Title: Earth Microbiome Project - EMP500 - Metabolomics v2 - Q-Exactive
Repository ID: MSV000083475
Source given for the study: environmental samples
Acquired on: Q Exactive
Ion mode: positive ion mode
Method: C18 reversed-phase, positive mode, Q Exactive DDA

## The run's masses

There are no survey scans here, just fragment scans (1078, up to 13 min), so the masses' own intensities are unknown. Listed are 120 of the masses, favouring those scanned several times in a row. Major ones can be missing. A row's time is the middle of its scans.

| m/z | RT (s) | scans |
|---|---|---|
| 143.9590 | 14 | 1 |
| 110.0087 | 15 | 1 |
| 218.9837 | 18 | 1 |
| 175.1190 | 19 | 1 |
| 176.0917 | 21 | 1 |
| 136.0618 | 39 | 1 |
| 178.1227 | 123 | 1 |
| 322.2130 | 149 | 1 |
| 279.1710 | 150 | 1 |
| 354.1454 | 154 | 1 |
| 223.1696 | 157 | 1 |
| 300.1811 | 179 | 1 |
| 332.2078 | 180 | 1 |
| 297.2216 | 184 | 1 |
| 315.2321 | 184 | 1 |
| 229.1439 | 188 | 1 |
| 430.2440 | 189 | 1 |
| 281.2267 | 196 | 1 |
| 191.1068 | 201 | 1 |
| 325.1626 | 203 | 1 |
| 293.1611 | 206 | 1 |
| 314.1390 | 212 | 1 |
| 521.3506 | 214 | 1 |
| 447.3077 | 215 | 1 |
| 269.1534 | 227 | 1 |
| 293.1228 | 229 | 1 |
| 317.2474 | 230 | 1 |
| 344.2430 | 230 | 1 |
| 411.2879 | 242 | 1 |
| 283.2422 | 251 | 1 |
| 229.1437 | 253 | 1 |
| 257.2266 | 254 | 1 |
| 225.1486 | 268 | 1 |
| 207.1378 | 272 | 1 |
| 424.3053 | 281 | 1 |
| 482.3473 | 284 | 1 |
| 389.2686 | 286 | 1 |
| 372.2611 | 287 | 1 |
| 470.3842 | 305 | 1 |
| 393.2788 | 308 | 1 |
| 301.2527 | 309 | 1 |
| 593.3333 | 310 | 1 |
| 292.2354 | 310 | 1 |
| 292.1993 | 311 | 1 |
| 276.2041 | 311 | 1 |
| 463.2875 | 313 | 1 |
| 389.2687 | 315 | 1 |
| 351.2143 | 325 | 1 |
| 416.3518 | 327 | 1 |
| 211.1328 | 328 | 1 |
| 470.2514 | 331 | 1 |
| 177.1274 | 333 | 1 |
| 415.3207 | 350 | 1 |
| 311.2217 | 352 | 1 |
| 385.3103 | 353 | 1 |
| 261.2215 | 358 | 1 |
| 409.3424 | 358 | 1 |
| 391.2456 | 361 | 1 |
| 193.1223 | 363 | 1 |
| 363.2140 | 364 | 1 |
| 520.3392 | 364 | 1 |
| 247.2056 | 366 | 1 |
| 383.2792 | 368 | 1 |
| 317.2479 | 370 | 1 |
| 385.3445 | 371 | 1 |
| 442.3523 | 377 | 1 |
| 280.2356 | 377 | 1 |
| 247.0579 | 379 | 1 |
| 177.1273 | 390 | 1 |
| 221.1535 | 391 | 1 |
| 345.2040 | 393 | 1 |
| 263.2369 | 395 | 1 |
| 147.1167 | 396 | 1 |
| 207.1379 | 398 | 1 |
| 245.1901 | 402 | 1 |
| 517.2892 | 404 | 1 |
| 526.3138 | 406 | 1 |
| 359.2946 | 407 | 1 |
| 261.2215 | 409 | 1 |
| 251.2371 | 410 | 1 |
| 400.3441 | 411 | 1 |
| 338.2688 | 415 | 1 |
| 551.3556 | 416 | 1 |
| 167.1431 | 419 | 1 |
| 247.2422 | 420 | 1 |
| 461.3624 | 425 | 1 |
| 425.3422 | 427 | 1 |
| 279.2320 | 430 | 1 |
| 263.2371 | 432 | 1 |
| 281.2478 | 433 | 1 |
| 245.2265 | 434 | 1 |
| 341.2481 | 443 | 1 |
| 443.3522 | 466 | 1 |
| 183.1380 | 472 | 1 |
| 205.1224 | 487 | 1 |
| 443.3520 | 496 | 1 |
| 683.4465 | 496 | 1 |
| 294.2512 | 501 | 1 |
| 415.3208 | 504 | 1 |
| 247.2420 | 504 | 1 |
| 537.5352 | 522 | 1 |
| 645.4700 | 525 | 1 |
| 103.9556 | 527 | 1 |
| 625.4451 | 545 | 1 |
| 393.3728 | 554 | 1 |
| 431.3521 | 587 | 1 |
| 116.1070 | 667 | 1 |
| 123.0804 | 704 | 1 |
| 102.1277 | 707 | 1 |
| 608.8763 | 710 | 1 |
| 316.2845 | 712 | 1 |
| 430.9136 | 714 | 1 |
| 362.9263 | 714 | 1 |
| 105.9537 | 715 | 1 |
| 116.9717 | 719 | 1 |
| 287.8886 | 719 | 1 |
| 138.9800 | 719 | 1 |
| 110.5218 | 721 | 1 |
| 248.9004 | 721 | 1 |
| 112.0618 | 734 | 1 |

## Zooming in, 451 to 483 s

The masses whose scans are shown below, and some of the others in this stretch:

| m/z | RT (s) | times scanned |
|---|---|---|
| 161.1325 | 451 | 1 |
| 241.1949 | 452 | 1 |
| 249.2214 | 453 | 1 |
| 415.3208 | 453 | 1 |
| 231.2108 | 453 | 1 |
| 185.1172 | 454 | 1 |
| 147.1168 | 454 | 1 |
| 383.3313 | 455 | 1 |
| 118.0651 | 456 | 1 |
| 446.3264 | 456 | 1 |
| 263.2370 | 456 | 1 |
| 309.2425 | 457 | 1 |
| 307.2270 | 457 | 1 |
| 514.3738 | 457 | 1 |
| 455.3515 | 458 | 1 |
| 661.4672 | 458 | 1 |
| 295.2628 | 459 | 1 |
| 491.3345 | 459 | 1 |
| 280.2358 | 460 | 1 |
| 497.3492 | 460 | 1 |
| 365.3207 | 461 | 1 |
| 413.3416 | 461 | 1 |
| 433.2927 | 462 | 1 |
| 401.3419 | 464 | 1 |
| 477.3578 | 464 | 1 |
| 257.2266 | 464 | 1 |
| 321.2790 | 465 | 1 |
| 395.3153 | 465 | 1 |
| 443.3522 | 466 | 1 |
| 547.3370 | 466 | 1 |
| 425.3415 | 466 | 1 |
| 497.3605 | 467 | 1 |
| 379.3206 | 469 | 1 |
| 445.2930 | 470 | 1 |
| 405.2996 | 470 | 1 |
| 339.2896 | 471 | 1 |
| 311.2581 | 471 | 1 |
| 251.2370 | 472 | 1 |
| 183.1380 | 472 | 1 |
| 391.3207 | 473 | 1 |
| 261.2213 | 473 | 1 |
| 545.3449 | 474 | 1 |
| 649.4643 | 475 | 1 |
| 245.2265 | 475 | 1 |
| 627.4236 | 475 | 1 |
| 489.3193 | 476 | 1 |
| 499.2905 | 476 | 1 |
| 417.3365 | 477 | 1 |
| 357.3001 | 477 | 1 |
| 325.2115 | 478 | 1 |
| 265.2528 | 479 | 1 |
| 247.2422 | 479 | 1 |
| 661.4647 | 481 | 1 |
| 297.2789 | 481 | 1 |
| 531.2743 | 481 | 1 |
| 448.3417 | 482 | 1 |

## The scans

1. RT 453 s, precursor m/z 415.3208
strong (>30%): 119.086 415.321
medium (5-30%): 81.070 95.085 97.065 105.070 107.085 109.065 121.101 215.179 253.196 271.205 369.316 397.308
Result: Ion formula C27H43O3+; adduct and structure open. Estimated probability 1.00.
Peak formulas, by exact mass: 415.321 precursor; 369.316 C26H41O+ loss of CH2O2; 271.205 C19H27O+; 253.196 C19H25+; 215.179 C16H23+; 119.086 C9H11+; 109.065 C7H9O+; 107.085 C8H11+; 105.070 C8H9+; 97.065 C6H9O+; 95.085 C7H11+; 81.070 C6H9+

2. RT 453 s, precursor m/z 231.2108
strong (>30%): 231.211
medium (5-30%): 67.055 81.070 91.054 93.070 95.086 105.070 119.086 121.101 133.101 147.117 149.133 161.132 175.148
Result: Ion formula C17H27+; adduct and structure open. Estimated probability 1.00.
Peak formulas, by exact mass: 231.211 precursor; 175.148 C13H19+ loss of C4H8; 161.132 C12H17+ loss of C5H10; 149.133 C11H17+ loss of C6H10; 147.117 C11H15+ loss of C6H12; 119.086 C9H11+; 105.070 C8H9+; 95.086 C7H11+; 93.070 C7H9+; 91.054 C7H7+; 81.070 C6H9+; 67.055 C5H7+

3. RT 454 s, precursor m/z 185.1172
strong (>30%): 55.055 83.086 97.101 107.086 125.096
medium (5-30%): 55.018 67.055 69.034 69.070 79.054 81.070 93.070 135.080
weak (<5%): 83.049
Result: Level 3: related to the [M+H-H2O]+ ion of Azelaic acid, O=C(O)CCCCCCCC(=O)O, with +CH2 (+14.0157 Da). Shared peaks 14, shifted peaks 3. That gives C10H17O3+. Reads as one more CH2 (methylated form or homolog).
Peak formulas, by exact mass: 135.080 C9H11O+; 125.096 C8H13O+ loss of C2H4O2; 107.086 C8H11+ loss of C2H6O3; 97.101 C7H13+ loss of C3H4O3; 93.070 C7H9+ loss of C3H8O3; 83.086 C6H11+; 83.049 C5H7O+; 81.070 C6H9+; 79.054 C6H7+; 69.070 C5H9+; 69.034 C4H5O+; 67.055 C5H7+; 55.055 C4H7+; 55.018 C3H3O+

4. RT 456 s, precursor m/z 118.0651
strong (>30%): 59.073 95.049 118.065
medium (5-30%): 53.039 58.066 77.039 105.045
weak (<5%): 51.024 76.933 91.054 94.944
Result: Ion formula C8H8N+; adduct and structure open.

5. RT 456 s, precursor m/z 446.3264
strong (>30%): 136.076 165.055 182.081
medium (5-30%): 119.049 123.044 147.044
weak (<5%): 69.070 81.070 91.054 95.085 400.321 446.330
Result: Ion formula C27H44NO4+; adduct and structure open. Estimated probability 1.00.
Peak formulas, by exact mass: 446.330 precursor; 182.081 C9H12NO3+; 165.055 C9H9O3+; 147.044 C9H7O2+; 136.076 C8H10NO+; 123.044 C7H7O2+; 119.049 C8H7O+

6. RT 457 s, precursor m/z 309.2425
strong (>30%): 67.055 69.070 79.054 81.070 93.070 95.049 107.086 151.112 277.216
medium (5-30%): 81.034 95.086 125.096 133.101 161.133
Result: A weak lead: FA 18:3;O methyl ester, C19H32O3, [M+H]+. Estimated probability 0.63.
Peak formulas, by exact mass: 277.216 C18H29O2+ loss of CH4O; 161.133 C12H17+; 151.112 C10H15O+; 125.096 C8H13O+; 107.086 C8H11+; 95.086 C7H11+; 95.049 C6H7O+; 93.070 C7H9+; 81.070 C6H9+; 81.034 C5H5O+; 79.054 C6H7+; 69.070 C5H9+; 67.055 C5H7+

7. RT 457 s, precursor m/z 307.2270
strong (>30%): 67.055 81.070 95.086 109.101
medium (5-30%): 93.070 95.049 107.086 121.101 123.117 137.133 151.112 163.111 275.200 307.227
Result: Ion formula C19H31O3+; adduct and structure open. Estimated probability 1.00.
Peak formulas, by exact mass: 307.227 precursor; 275.200 C18H27O2+ loss of CH4O; 163.111 C11H15O+; 151.112 C10H15O+; 137.133 C10H17+; 123.117 C9H15+; 109.101 C8H13+; 107.086 C8H11+; 95.086 C7H11+; 95.049 C6H7O+; 93.070 C7H9+; 81.070 C6H9+; 67.055 C5H7+

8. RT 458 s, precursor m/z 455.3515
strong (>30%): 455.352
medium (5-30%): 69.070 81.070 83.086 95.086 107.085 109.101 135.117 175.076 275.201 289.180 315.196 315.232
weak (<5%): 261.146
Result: Ion formula C30H47O3+; adduct and structure open. Estimated probability 1.00.
Peak formulas, by exact mass: 455.352 precursor; 315.232 C21H31O2+; 315.196 C20H27O3+; 289.180 C18H25O3+; 275.201 C18H27O2+; 175.076 C11H11O2+; 109.101 C8H13+; 107.085 C8H11+; 95.086 C7H11+; 83.086 C6H11+; 81.070 C6H9+; 69.070 C5H9+

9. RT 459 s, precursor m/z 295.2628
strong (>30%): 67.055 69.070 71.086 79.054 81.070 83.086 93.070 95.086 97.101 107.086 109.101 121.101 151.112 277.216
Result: Ion formula C19H35O2+; adduct and structure open. Estimated probability 1.00.
Peak formulas, by exact mass: 151.112 C10H15O+; 109.101 C8H13+; 107.086 C8H11+; 97.101 C7H13+; 95.086 C7H11+; 93.070 C7H9+; 83.086 C6H11+; 81.070 C6H9+; 79.054 C6H7+; 71.086 C5H11+; 69.070 C5H9+; 67.055 C5H7+

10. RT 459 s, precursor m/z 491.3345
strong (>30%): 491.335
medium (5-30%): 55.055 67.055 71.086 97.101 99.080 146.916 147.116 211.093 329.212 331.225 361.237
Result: Fragments with one fitting formula: 99.080 C6H11O+, 97.101 C7H13+, 71.086 C5H11+, 67.055 C5H7+, 55.055 C4H7+. No formula scored well. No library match.

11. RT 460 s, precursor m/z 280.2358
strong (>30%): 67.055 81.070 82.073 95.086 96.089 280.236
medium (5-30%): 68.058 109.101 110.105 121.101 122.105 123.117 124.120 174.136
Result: Best ion formula, uncertain: C18H31O2+. The selected precursor is its M+1 isotope peak. Estimated probability 0.84.

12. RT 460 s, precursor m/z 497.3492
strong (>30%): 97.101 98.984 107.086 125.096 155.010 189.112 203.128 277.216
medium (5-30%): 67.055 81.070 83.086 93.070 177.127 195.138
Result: Best ion formula, uncertain: C28H49O7+. Another ion of the same compound would help confirm this. Estimated probability 0.55.
Peak formulas, by exact mass: 277.216 C18H29O2+; 203.128 C10H19O4+; 195.138 C12H19O2+; 189.112 C9H17O4+; 177.127 C12H17O+; 125.096 C8H13O+; 107.086 C8H11+; 97.101 C7H13+; 93.070 C7H9+; 83.086 C6H11+; 81.070 C6H9+; 67.055 C5H7+

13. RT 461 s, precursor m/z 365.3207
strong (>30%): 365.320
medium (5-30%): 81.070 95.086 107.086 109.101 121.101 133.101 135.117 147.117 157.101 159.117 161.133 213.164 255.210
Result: Best ion formula, uncertain: C27H41+. Estimated probability 0.88.
Peak formulas, by exact mass: 365.320 precursor; 255.210 C19H27+; 213.164 C16H21+; 161.133 C12H17+; 159.117 C12H15+; 157.101 C12H13+; 147.117 C11H15+; 109.101 C8H13+; 107.086 C8H11+; 95.086 C7H11+; 81.070 C6H9+

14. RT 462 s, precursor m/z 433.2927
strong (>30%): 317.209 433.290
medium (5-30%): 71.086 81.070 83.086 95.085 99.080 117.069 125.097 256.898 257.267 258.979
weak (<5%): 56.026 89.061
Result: Likely formula C24H42O5 ([M+Na]+, ion C24H42NaO5+). A better scan would help confirm this. Estimated probability 0.77.
Peak formulas, by exact mass: 433.290 precursor; 317.209 C18H30NaO3+; 125.097 C8H13O+; 117.069 C9H9+; 99.080 C6H11O+; 95.085 C7H11+; 83.086 C6H11+; 81.070 C6H9+; 71.086 C5H11+

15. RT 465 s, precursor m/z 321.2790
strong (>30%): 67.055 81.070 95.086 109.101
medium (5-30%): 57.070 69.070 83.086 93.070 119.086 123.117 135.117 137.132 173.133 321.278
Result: A weak lead: FA 20:2;O methyl ester, C21H38O3, [M+H-H2O]+. Estimated probability 0.82.
Peak formulas, by exact mass: 321.278 precursor; 173.133 C13H17+; 137.132 C10H17+; 123.117 C9H15+; 119.086 C9H11+; 109.101 C8H13+; 95.086 C7H11+; 93.070 C7H9+; 83.086 C6H11+; 81.070 C6H9+; 69.070 C5H9+; 67.055 C5H7+; 57.070 C4H9+

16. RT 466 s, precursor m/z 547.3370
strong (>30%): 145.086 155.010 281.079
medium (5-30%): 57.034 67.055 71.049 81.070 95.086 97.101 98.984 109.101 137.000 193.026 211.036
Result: Likely formula C28H51O8P ([M+H]+, ion C28H52O8P+). Estimated probability 0.85.
Peak formulas, by exact mass: 281.079 C10H18O7P+; 211.036 C6H12O6P+; 193.026 C6H10O5P+; 155.010 C3H8O5P+; 145.086 C7H13O3+; 137.000 C3H6O4P+; 109.101 C8H13+; 98.984 H4O4P+; 97.101 C7H13+; 95.086 C7H11+; 81.070 C6H9+; 71.049 C4H7O+; 67.055 C5H7+; 57.034 C3H5O+

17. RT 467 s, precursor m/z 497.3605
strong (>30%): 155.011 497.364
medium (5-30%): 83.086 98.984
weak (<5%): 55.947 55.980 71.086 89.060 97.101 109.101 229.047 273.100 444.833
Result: Tentative formulas, best first: C25H54O7P+, score 0.64; C30H50NaO4+, score 0.22. Top candidate: [M+H]+ of C25H53O7P. Under C25H54O7P+: fragments: 229.047 C6H14O7P+, 155.011 C3H8O5P+, 109.101 C8H13+, 98.984 H4O4P+, 97.101 C7H13+, 83.086 C6H11+, 71.086 C5H11+. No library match.

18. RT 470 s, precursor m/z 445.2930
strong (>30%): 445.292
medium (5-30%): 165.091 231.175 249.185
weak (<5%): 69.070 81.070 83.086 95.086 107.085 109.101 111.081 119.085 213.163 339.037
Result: Best ion formula, uncertain: C25H42NaO5+. Another ion of the same compound would help confirm this. Estimated probability 0.57.
Peak formulas, by exact mass: 445.292 precursor; 249.185 C16H25O2+; 231.175 C16H23O+; 213.163 C16H21+; 165.091 C10H13O2+; 119.085 C9H11+; 111.081 C7H11O+; 109.101 C8H13+; 107.085 C8H11+; 95.086 C7H11+; 83.086 C6H11+; 81.070 C6H9+; 69.070 C5H9+

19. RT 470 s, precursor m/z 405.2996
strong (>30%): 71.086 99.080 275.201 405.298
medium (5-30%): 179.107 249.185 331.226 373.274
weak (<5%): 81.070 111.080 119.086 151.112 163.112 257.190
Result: Best ion formula, uncertain: C25H41O4+. A better scan would help confirm this. Estimated probability 0.89.
Peak formulas, by exact mass: 405.298 precursor; 373.274 C24H37O3+ loss of CH4O; 275.201 C18H27O2+; 257.190 C18H25O+; 249.185 C16H25O2+; 179.107 C11H15O2+; 99.080 C6H11O+; 71.086 C5H11+

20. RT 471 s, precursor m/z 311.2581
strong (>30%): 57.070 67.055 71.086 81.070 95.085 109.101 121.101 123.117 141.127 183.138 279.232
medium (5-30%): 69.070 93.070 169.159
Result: Likely formula C19H34O3 ([M+H]+, ion C19H35O3+). Estimated probability 0.79.
Peak formulas, by exact mass: 279.232 C18H31O2+ loss of CH4O; 183.138 C11H19O2+; 169.159 C11H21O+; 141.127 C9H17O+; 123.117 C9H15+; 109.101 C8H13+; 95.085 C7H11+; 93.070 C7H9+; 81.070 C6H9+; 71.086 C5H11+; 69.070 C5H9+; 67.055 C5H7+; 57.070 C4H9+

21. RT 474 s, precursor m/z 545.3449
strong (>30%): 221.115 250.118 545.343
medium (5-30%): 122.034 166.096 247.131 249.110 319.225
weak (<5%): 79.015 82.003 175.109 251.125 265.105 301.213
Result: Best ion formula, uncertain: C30H50NaO7+. A better scan would help confirm this. Estimated probability 0.75.
Peak formulas, by exact mass: 545.343 precursor; 301.213 C18H30NaO2+; 265.105 C12H18NaO5+; 251.125 C12H20NaO4+; 249.110 C12H18NaO4+; 247.131 C13H20NaO3+; 221.115 C11H18NaO3+; 175.109 C10H16NaO+; 79.015 C3H4NaO+

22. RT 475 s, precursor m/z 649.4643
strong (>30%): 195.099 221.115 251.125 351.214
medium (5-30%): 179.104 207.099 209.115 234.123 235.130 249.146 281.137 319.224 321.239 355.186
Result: Best ion formula, uncertain: C36H66NaO8+. A better scan would help confirm this. Estimated probability 0.65.
Peak formulas, by exact mass: 351.214 C18H32NaO5+; 319.224 C18H32NaO3+; 281.137 C13H22NaO5+; 251.125 C12H20NaO4+; 249.146 C13H22NaO3+; 235.130 C12H20NaO3+; 221.115 C11H18NaO3+; 209.115 C10H18NaO3+; 207.099 C10H16NaO3+; 195.099 C9H16NaO3+; 179.104 C9H16NaO2+

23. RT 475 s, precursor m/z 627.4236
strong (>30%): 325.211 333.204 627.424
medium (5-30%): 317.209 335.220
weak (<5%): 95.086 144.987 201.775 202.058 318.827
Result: Best ion formula, uncertain: C36H60NaO7+. Estimated probability 0.76.
Peak formulas, by exact mass: 627.424 precursor; 335.220 C18H32NaO4+; 333.204 C18H30NaO4+; 317.209 C18H30NaO3+

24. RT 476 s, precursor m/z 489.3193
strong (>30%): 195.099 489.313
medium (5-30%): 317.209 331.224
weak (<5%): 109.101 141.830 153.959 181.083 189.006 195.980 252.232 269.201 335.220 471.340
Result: Best ion formula, uncertain: C27H46NaO6+. Another ion of the same compound would help confirm this. Estimated probability 0.65.
Peak formulas, by exact mass: 331.224 C19H32NaO3+; 317.209 C18H30NaO3+; 195.099 C9H16NaO3+

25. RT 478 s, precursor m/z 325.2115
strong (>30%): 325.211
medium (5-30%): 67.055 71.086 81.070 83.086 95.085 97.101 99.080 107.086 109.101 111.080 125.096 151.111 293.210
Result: Fragments with one fitting formula: 151.111 C10H15O+, 125.096 C8H13O+, 111.080 C7H11O+, 109.101 C8H13+, 107.086 C8H11+, 99.080 C6H11O+, 97.101 C7H13+, 95.085 C7H11+, 83.086 C6H11+, 81.070 C6H9+, 71.086 C5H11+, 67.055 C5H7+. No formula scored well. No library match.

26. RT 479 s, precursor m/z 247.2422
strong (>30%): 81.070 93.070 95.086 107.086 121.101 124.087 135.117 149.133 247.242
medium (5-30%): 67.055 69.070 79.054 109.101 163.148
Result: Ion formula C18H31+; adduct and structure open. Estimated probability 1.00.
Peak formulas, by exact mass: 247.242 precursor; 163.148 C12H19+ loss of C6H12; 149.133 C11H17+ loss of C7H14; 109.101 C8H13+; 107.086 C8H11+; 95.086 C7H11+; 93.070 C7H9+; 81.070 C6H9+; 79.054 C6H7+; 69.070 C5H9+; 67.055 C5H7+

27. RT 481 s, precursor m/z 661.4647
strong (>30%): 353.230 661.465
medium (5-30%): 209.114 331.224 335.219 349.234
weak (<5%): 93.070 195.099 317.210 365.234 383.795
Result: No formula scored well. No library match.

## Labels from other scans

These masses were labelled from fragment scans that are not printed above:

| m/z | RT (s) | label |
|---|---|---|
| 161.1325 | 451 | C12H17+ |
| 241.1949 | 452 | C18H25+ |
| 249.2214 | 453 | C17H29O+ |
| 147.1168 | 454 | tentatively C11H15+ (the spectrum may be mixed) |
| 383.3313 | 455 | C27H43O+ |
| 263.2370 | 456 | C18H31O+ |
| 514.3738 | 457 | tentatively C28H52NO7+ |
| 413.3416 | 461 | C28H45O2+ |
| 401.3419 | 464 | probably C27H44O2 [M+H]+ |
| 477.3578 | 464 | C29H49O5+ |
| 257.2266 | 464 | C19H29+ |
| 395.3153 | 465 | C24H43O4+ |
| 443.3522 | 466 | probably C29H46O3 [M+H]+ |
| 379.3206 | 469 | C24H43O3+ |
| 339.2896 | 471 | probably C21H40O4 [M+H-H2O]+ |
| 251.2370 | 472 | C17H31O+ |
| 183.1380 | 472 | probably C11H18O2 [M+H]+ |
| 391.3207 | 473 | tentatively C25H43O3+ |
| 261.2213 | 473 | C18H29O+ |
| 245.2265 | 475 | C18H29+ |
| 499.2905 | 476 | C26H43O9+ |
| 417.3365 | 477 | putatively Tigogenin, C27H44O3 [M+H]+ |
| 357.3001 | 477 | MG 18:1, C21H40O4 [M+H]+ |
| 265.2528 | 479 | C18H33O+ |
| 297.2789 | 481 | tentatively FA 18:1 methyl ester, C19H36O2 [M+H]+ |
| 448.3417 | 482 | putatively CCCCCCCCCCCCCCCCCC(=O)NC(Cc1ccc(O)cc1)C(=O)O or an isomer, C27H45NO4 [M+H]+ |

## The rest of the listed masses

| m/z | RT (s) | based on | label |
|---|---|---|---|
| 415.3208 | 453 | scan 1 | C27H43O3+ |
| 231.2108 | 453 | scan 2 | C17H27+ |
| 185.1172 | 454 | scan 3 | C10H17O3+ |
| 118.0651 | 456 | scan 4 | probably C8H8N+ |
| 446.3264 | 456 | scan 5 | C27H44NO4+ |
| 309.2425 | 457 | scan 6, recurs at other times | tentatively FA 18:3;O methyl ester, C19H32O3 [M+H]+ (perhaps background, or a peak's tail) |
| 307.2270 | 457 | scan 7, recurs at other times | C19H31O3+ (perhaps background, or a peak's tail) |
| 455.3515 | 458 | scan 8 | C30H47O3+ |
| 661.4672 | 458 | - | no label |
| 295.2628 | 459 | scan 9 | C19H35O2+ |
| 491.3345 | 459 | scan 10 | no label |
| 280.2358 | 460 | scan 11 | perhaps an isotope peak of C18H31O2+ |
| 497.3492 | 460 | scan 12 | tentatively C28H49O7+ |
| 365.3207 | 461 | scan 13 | tentatively C27H41+ |
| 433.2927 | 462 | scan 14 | probably C24H42O5 [M+Na]+ |
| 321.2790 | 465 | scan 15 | tentatively FA 20:2;O methyl ester, C21H38O3 [M+H-H2O]+ |
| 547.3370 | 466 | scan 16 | probably C28H51O8P [M+H]+ |
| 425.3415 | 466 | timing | probably [M+H-H2O]+ of the molecule that gives 443.3522 (C29H46O3) |
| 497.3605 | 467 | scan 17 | no label |
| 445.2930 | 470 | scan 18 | tentatively C25H42NaO5+ |
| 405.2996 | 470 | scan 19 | tentatively C25H41O4+ |
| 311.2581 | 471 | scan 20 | probably C19H34O3 [M+H]+ |
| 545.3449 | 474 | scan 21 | tentatively C30H50NaO7+ |
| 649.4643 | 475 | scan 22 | tentatively C36H66NaO8+ |
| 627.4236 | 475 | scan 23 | tentatively C36H60NaO7+ |
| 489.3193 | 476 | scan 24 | tentatively C27H46NaO6+ |
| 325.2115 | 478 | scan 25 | no label |
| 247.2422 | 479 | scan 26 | C18H31+ |
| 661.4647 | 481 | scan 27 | no label |
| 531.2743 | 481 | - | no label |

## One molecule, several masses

- At 466 s, 2 masses probably come from one molecule, C29H46O3: 443.3522 [M+H]+ and 425.3415 [M+H-H2O]+.